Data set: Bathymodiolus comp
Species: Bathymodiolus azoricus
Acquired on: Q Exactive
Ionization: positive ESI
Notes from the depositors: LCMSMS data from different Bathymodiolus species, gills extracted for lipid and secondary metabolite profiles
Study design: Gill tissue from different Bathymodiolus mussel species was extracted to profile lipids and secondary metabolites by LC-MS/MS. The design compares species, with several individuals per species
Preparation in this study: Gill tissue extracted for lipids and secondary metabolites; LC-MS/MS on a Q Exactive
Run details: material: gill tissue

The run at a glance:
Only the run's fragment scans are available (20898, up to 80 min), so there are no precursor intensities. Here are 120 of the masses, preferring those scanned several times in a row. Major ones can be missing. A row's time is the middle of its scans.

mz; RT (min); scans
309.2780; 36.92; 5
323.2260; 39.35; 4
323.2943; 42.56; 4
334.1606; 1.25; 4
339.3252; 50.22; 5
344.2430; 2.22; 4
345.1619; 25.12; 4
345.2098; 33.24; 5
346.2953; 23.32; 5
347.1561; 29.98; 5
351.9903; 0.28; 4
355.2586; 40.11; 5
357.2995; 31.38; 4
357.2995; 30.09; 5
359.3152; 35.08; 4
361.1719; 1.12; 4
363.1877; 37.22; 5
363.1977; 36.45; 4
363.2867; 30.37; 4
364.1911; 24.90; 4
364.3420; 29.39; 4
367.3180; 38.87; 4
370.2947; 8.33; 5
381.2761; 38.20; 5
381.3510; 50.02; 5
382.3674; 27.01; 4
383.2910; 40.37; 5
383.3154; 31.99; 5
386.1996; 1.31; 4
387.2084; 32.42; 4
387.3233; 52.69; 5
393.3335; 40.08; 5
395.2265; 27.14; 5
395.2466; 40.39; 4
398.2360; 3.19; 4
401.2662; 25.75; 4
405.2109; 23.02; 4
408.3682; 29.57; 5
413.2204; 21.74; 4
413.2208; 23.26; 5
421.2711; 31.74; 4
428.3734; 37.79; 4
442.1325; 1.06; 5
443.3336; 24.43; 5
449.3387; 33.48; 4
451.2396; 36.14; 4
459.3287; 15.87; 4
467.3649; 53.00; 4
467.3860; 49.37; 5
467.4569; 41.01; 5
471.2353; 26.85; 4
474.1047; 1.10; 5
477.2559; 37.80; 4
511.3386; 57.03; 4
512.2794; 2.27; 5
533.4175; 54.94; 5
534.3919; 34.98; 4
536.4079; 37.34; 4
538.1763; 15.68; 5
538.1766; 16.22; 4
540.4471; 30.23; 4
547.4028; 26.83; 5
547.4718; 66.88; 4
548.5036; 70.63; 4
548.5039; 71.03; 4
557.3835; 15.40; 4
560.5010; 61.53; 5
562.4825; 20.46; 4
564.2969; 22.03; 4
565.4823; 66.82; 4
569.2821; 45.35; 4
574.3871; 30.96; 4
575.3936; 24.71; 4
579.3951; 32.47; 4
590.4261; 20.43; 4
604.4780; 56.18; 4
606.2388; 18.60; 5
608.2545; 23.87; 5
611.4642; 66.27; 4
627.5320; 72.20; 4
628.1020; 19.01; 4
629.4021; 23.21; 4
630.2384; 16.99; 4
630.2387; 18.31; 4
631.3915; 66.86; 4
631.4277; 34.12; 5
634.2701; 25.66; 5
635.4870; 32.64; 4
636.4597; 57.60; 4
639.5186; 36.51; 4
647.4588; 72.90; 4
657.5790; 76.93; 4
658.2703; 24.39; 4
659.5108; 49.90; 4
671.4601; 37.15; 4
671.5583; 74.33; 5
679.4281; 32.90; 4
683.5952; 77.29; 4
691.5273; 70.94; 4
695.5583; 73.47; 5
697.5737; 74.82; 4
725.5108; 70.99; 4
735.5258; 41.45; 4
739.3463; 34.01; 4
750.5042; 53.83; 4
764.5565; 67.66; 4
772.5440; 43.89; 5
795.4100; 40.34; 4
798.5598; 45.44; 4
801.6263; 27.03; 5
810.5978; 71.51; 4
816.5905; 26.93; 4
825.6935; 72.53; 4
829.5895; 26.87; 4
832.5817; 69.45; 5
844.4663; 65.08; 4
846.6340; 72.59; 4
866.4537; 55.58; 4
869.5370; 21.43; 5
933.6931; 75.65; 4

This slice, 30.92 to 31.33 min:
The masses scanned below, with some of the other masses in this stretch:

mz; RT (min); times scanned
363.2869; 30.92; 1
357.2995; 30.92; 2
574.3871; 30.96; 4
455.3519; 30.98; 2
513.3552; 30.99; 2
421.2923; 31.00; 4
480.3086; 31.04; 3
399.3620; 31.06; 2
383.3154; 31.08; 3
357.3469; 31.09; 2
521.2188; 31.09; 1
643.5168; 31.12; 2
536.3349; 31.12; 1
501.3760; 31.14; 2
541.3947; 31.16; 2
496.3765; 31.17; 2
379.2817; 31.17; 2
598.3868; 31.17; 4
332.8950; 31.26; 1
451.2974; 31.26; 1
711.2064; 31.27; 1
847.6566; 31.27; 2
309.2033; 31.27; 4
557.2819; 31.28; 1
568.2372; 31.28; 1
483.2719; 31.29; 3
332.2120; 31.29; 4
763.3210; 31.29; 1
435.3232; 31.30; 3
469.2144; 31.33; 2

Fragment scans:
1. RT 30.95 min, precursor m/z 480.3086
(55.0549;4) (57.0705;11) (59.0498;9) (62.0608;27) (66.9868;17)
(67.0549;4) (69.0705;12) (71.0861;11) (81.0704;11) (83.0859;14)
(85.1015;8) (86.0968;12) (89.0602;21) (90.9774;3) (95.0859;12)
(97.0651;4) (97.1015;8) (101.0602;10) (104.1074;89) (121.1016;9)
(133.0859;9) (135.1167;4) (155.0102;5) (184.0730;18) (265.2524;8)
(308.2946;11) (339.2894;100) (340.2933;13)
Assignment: Ion formula C23H47NO7P+; adduct and structure open. Likely class: Glycerophospholipids.
Peaks: 339.2894 C21H39O3+ (loss of C2H8NO4P); 308.2946 C20H38NO+ (loss of C3H9O6P); 265.2524 C18H33O+; 184.0730 C5H15NO4P+; 155.0102 C3H8O5P+; 135.1167 C10H15+; 133.0859 C6H13O3+; 121.1016 C9H13+; 104.1074 C5H14NO+; 101.0602 C5H9O2+; 97.1015 C7H13+; 95.0859 C7H11+; 89.0602 C4H9O2+; 86.0968 C5H12N+; 85.1015 C6H13+; 83.0859 C6H11+; 81.0704 C6H9+; 71.0861 C5H11+; 69.0705 C5H9+; 62.0608 C2H8NO+; 59.0498 C3H7O+; 57.0705 C4H9+

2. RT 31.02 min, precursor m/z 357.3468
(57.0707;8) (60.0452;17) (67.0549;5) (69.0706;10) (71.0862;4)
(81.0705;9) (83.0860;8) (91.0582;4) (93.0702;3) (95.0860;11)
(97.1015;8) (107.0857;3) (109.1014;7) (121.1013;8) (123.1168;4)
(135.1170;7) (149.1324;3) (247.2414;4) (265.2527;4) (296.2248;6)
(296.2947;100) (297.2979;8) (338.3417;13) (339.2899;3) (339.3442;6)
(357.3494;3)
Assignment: Small ions: 135.1170 C10H15+, 121.1013 C9H13+, 109.1014 C8H13+, 97.1015 C7H13+, 95.0860 C7H11+, 83.0860 C6H11+, 81.0705 C6H9+, 69.0706 C5H9+, 60.0452 C2H6NO+, 57.0707 C4H9+. Formula candidates: C21H45N2O2+ 0.41. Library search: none.

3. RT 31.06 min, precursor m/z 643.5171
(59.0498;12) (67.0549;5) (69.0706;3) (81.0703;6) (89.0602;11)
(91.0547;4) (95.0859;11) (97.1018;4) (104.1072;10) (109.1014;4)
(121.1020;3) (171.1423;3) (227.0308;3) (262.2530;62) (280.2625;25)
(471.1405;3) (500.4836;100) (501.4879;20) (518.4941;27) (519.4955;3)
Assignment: Tentatively CCCCCCCCCC=CCCC=CC(O)C(COP(=O)(O)CCN)NC(=O)CCCCCCCCCCCCCCC or a related isomer (C36H71N2O5P, [M+H]+). Likely class: Sphingolipids.
Structure candidates for C36H71N2O5P [M+H]+, most likely first: CCCCCCCCCC=CCCC=CC(O)C(COP(=O)(O)CCN)NC(=O)CCCCCCCCCCCCCCC: 0.37; other: 0.63
Peaks: 518.4941 C34H64NO2+ (loss of C2H8NO3P); 500.4836 C34H62NO+; 262.2530 C18H32N+; 109.1014 C8H13+; 104.1072 C5H14NO+; 95.0859 C7H11+; 81.0703 C6H9+; 67.0549 C5H7+; 59.0498 C3H7O+

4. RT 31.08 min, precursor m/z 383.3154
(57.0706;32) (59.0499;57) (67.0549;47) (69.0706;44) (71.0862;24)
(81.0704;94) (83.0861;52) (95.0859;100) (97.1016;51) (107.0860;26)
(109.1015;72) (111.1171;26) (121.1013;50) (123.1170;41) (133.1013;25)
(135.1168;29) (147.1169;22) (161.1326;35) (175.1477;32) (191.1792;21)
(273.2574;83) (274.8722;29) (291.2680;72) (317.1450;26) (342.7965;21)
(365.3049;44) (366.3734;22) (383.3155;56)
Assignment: Tentatively the lipid MG 20:2 (C23H42O4, [M+H]+).
Peaks: 383.3155 precursor; 365.3049 C23H41O3+ (loss of H2O); 291.2680 C20H35O+ (loss of C3H8O3); 273.2574 C20H33+; 191.1792 C14H23+ (loss of C9H20O4); 175.1477 C13H19+; 161.1326 C12H17+; 147.1169 C11H15+; 135.1168 C10H15+; 133.1013 C10H13+; 123.1170 C9H15+; 121.1013 C9H13+; 111.1171 C8H15+; 109.1015 C8H13+; 107.0860 C8H11+; 97.1016 C7H13+; 95.0859 C7H11+; 83.0861 C6H11+; 81.0704 C6H9+; 71.0862 C5H11+; 69.0706 C5H9+; 67.0549 C5H7+; 59.0499 C3H7O+; 57.0706 C4H9+

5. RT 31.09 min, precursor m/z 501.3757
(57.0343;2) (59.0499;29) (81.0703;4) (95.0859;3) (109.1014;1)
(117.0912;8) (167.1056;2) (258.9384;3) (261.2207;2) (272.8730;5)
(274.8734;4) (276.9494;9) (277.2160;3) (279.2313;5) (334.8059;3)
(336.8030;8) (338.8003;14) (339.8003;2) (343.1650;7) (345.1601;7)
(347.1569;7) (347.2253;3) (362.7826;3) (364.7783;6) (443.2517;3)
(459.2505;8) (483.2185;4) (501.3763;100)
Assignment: Best ion formula, uncertain: C26H54NaO7+. This ion alone may not settle the call.

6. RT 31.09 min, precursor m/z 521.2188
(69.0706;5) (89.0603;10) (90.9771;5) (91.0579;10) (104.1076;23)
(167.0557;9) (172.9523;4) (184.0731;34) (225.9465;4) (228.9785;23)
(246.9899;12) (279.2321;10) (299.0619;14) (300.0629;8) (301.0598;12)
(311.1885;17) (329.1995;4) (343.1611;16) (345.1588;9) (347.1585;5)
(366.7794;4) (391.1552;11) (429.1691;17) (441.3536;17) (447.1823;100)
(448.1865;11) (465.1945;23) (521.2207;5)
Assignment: Small ions: 104.1076 C5H14NO+, 89.0603 C4H9O2+. Possible markers: 104.1076 (choline). Formula: undetermined. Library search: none.

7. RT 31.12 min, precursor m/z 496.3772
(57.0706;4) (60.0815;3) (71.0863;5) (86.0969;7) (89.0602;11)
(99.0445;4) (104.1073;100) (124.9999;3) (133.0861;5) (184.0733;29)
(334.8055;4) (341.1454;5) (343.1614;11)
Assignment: Tentatively the lipid LPC O-17:0 (C25H54NO6P, [M+H]+).
Peaks: 184.0733 C5H15NO4P+; 104.1073 C5H14NO+; 86.0969 C5H12N+; 71.0863 C5H11+

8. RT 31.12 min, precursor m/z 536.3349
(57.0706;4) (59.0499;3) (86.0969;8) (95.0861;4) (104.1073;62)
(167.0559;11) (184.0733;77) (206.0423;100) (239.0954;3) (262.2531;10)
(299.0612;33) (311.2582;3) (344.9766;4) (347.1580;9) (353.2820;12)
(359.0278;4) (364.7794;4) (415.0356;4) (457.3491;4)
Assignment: Small ions: 104.1073 C5H14NO+, 86.0969 C5H12N+. Possible markers: 104.1073 (choline). Formula: undetermined. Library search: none.

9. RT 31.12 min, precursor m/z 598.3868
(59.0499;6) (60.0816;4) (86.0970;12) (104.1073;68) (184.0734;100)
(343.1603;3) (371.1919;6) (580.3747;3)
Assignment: Level 3: LPC 24:5 | C32H56NO7P | [M+H]+.
Peaks: 184.0734 C5H15NO4P+; 104.1073 C5H14NO+; 86.0970 C5H12N+; 60.0816 C3H10N+; 59.0499 C3H7O+

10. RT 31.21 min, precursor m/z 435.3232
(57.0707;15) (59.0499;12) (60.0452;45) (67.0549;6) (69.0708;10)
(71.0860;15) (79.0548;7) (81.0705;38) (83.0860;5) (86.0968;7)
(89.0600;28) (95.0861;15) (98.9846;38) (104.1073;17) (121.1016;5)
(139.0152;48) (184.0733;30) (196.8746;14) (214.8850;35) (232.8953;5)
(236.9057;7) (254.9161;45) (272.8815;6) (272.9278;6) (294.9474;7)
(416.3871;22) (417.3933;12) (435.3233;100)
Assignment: Small ions: 121.1016 C9H13+, 104.1073 C5H14NO+, 95.0861 C7H11+, 89.0600 C4H9O2+, 86.0968 C5H12N+, 83.0860 C6H11+, 81.0705 C6H9+, 79.0548 C6H7+, 71.0860 C5H11+, 67.0549 C5H7+, 60.0452 C2H6NO+, 59.0499 C3H7O+, 57.0707 C4H9+. Possible markers: 104.1073 (choline), 89.0600 (polyethylene glycol unit). Formula: undetermined. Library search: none.

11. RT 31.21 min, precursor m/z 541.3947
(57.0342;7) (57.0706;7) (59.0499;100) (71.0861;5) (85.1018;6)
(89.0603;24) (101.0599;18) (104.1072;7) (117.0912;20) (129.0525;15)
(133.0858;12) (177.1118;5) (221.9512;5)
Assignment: [M+H]+ of C27H56O10; probably PPG (9), CC(O)COC(C)COC(C)COC(C)COC(C)COC(C)COC(C)COC(C)COC(C)CO or a near isomer. Likely class: Organooxygen compounds.
Structure candidates for C27H56O10 [M+H]+, most likely first: PPG (9), CC(O)COC(C)COC(C)COC(C)COC(C)COC(C)COC(C)COC(C)COC(C)CO: 0.49; other: 0.51
Peaks: 177.1118 C8H17O4+; 133.0858 C6H13O3+; 117.0912 C6H13O2+; 101.0599 C5H9O2+; 89.0603 C4H9O2+; 85.1018 C6H13+; 71.0861 C5H11+; 59.0499 C3H7O+; 57.0706 C4H9+; 57.0342 C3H5O+

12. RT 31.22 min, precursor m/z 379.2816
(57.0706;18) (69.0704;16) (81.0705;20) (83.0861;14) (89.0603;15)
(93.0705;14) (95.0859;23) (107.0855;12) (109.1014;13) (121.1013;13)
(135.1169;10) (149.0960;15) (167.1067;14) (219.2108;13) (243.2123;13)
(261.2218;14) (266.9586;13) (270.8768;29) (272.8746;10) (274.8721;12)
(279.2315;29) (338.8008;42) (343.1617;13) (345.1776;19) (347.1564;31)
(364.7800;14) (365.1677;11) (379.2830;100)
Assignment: Best ion formula, uncertain: C21H40NaO4+. A better scan would help confirm this.
Peaks: 379.2830 precursor; 279.2315 C18H31O2+; 261.2218 C18H29O+; 243.2123 C18H27+; 219.2108 C16H27+; 167.1067 C10H15O2+; 149.0960 C10H13O+; 135.1169 C10H15+; 121.1013 C9H13+; 109.1014 C8H13+; 107.0855 C8H11+; 95.0859 C7H11+; 93.0705 C7H9+; 83.0861 C6H11+; 81.0705 C6H9+; 69.0704 C5H9+; 57.0706 C4H9+

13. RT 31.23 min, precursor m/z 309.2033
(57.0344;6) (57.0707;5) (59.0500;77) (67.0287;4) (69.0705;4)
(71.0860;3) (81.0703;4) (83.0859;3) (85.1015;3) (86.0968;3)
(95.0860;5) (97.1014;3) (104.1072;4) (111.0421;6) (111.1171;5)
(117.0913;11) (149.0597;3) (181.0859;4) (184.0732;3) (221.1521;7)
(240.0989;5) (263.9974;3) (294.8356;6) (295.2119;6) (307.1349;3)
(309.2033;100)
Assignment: Ion C16H30NaO4+, likely [M+Na]+ of C16H30O4; structure open.
Structure candidates for C16H30O4 [M+Na]+, most likely first: 3-butanoyloxydodecanoic acid, CCCCCCCCCC(CC(=O)O)OC(=O)CCC: 0.15; CCCCCCCCCCC(OC(=O)CCC)C(=O)O (in silico): 0.03; other: 0.82
Peaks: 309.2033 precursor; 221.1521 C12H22NaO2+ (loss of C4H8O2); 117.0913 C6H13O2+ (loss of C10H17NaO2); 111.1171 C8H15+ (loss of C8H15NaO4); 111.0421 C4H8NaO2+ (loss of C12H22O2); 95.0860 C7H11+; 83.0859 C6H11+; 81.0703 C6H9+; 71.0860 C5H11+; 69.0705 C5H9+; 59.0500 C3H7O+; 57.0707 C4H9+; 57.0344 C3H5O+

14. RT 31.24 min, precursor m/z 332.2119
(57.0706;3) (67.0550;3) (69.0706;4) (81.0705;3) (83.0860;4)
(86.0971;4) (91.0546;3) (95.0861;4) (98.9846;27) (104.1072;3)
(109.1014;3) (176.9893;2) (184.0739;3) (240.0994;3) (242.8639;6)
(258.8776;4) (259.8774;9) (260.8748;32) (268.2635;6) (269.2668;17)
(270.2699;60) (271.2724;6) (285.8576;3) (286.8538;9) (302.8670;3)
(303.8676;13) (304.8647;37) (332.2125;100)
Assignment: Small ions: 95.0861 C7H11+, 86.0971 C5H12N+, 83.0860 C6H11+, 69.0706 C5H9+, 57.0706 C4H9+. Formula: undetermined. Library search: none.

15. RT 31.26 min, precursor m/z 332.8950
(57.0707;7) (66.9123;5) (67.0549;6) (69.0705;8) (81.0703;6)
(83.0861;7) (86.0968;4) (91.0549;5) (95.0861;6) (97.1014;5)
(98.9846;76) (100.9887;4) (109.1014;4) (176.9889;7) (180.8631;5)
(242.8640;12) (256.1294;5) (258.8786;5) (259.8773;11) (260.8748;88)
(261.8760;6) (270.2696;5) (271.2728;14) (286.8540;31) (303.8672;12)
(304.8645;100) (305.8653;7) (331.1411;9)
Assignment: Reads as inorganic or metal-containing ion.

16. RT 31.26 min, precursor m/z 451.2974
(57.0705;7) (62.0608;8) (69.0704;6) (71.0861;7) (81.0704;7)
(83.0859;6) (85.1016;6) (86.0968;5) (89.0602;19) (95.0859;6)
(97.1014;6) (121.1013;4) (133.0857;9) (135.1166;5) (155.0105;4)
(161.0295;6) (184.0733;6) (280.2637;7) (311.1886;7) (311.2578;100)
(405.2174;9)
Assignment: Ion formula C28H44KO2+; adduct and structure open. This ion alone may not settle the call.

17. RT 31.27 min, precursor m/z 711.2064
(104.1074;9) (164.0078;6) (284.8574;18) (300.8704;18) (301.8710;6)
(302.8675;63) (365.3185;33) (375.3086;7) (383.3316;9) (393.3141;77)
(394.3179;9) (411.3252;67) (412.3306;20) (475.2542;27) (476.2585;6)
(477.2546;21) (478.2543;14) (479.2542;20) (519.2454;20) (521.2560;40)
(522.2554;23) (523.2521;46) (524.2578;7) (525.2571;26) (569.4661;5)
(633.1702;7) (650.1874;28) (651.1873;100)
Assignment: Neutral losses: C2H4O2 to 651.1873. Small ions: 104.1074 C5H14NO+. Formula: undetermined. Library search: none.

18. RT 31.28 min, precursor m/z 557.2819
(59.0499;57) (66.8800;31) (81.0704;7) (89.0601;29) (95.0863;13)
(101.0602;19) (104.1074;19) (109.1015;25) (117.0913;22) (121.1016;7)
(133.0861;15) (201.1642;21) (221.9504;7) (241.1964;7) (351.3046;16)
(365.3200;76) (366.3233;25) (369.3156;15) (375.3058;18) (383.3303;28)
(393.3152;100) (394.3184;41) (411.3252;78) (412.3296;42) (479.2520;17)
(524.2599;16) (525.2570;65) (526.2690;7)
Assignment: Neutral losses: CH4O to 525.2570. Small ions: 133.0861 C6H13O3+, 121.1016 C9H13+, 117.0913 C6H13O2+, 109.1015 C8H13+, 104.1074 C5H14NO+, 101.0602 C5H9O2+, 95.0863 C7H11+, 89.0601 C4H9O2+, 81.0704 C6H9+, 59.0499 C3H7O+. Possible markers: 133.0861 (polyethylene glycol unit), 104.1074 (choline), 89.0601 (polyethylene glycol unit). Formula: undetermined. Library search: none.

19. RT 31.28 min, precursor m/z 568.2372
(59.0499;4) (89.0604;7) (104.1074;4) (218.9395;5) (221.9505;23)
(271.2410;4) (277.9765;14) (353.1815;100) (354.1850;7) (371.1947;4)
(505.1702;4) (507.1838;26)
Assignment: Small ions: 89.0604 C4H9O2+. Formula candidates: C25H39NNaO12+ 0.12. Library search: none.

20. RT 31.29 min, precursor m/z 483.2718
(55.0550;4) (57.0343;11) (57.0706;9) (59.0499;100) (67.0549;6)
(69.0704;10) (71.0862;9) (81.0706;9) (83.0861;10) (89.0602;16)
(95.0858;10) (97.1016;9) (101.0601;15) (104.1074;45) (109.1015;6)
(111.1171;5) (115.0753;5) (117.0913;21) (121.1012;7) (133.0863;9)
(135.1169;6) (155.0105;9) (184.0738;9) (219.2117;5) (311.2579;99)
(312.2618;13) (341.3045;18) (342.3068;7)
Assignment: Ion C22H44O9P+, likely [M+H]+ of C22H43O9P; structure open. Likely class: Glycerophospholipids.
Peaks: 341.3045 C21H41O3+ (loss of CH3O6P); 311.2579 C19H35O3+ (loss of C3H9O6P); 219.2117 C16H27+; 155.0105 C3H8O5P+; 135.1169 C10H15+; 133.0863 C6H13O3+; 121.1012 C9H13+; 117.0913 C6H13O2+; 115.0753 C6H11O2+; 111.1171 C8H15+; 109.1015 C8H13+; 101.0601 C5H9O2+; 97.1016 C7H13+; 95.0858 C7H11+; 89.0602 C4H9O2+; 83.0861 C6H11+; 81.0706 C6H9+; 71.0862 C5H11+; 69.0704 C5H9+; 67.0549 C5H7+; 59.0499 C3H7O+; 57.0706 C4H9+; 57.0343 C3H5O+; 55.0550 C4H7+

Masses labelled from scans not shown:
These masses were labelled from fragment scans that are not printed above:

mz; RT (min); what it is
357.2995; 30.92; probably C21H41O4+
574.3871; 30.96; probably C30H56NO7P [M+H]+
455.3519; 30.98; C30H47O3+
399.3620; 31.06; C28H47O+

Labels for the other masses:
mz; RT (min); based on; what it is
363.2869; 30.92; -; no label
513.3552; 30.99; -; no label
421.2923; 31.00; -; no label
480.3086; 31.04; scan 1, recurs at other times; C23H47NO7P+ (perhaps background, or a peak's tail)
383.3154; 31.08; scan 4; tentatively MG 20:2, C23H42O4 [M+H]+
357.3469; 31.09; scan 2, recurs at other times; no label (perhaps background, or a peak's tail)
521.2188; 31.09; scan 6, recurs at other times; no label (perhaps background, or a peak's tail)
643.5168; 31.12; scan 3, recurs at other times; tentatively CCCCCCCCCC=CCCC=CC(O)C(COP(=O)(O)CCN)NC(=O)CCCCCCCCCCCCCCC or an isomer, C36H71N2O5P [M+H]+ (perhaps background, or a peak's tail)
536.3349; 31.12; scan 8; no label
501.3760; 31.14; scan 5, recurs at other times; tentatively C26H54NaO7+ (perhaps background, or a peak's tail)
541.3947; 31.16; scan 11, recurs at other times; likely PPG (9) or an isomer, C27H56O10 [M+H]+, usually a lab contaminant (perhaps background, or a peak's tail)
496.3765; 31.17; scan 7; tentatively LPC O-17:0, C25H54NO6P [M+H]+
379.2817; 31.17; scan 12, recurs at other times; tentatively C21H40NaO4+ (perhaps background, or a peak's tail)
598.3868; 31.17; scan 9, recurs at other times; LPC 24:5, C32H56NO7P [M+H]+ (perhaps background, or a peak's tail)
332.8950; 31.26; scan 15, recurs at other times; probably an inorganic or metal-containing ion (perhaps background, or a peak's tail)
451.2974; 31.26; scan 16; probably C28H44KO2+
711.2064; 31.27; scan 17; no label
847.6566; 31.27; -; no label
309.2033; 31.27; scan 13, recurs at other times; probably C16H30O4 [M+Na]+ (perhaps background, or a peak's tail)
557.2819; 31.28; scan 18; no label
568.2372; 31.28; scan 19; no label
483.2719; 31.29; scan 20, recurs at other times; probably C22H43O9P [M+H]+ (perhaps background, or a peak's tail)
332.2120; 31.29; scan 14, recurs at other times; no label (perhaps background, or a peak's tail)
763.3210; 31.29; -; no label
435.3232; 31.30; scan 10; no label
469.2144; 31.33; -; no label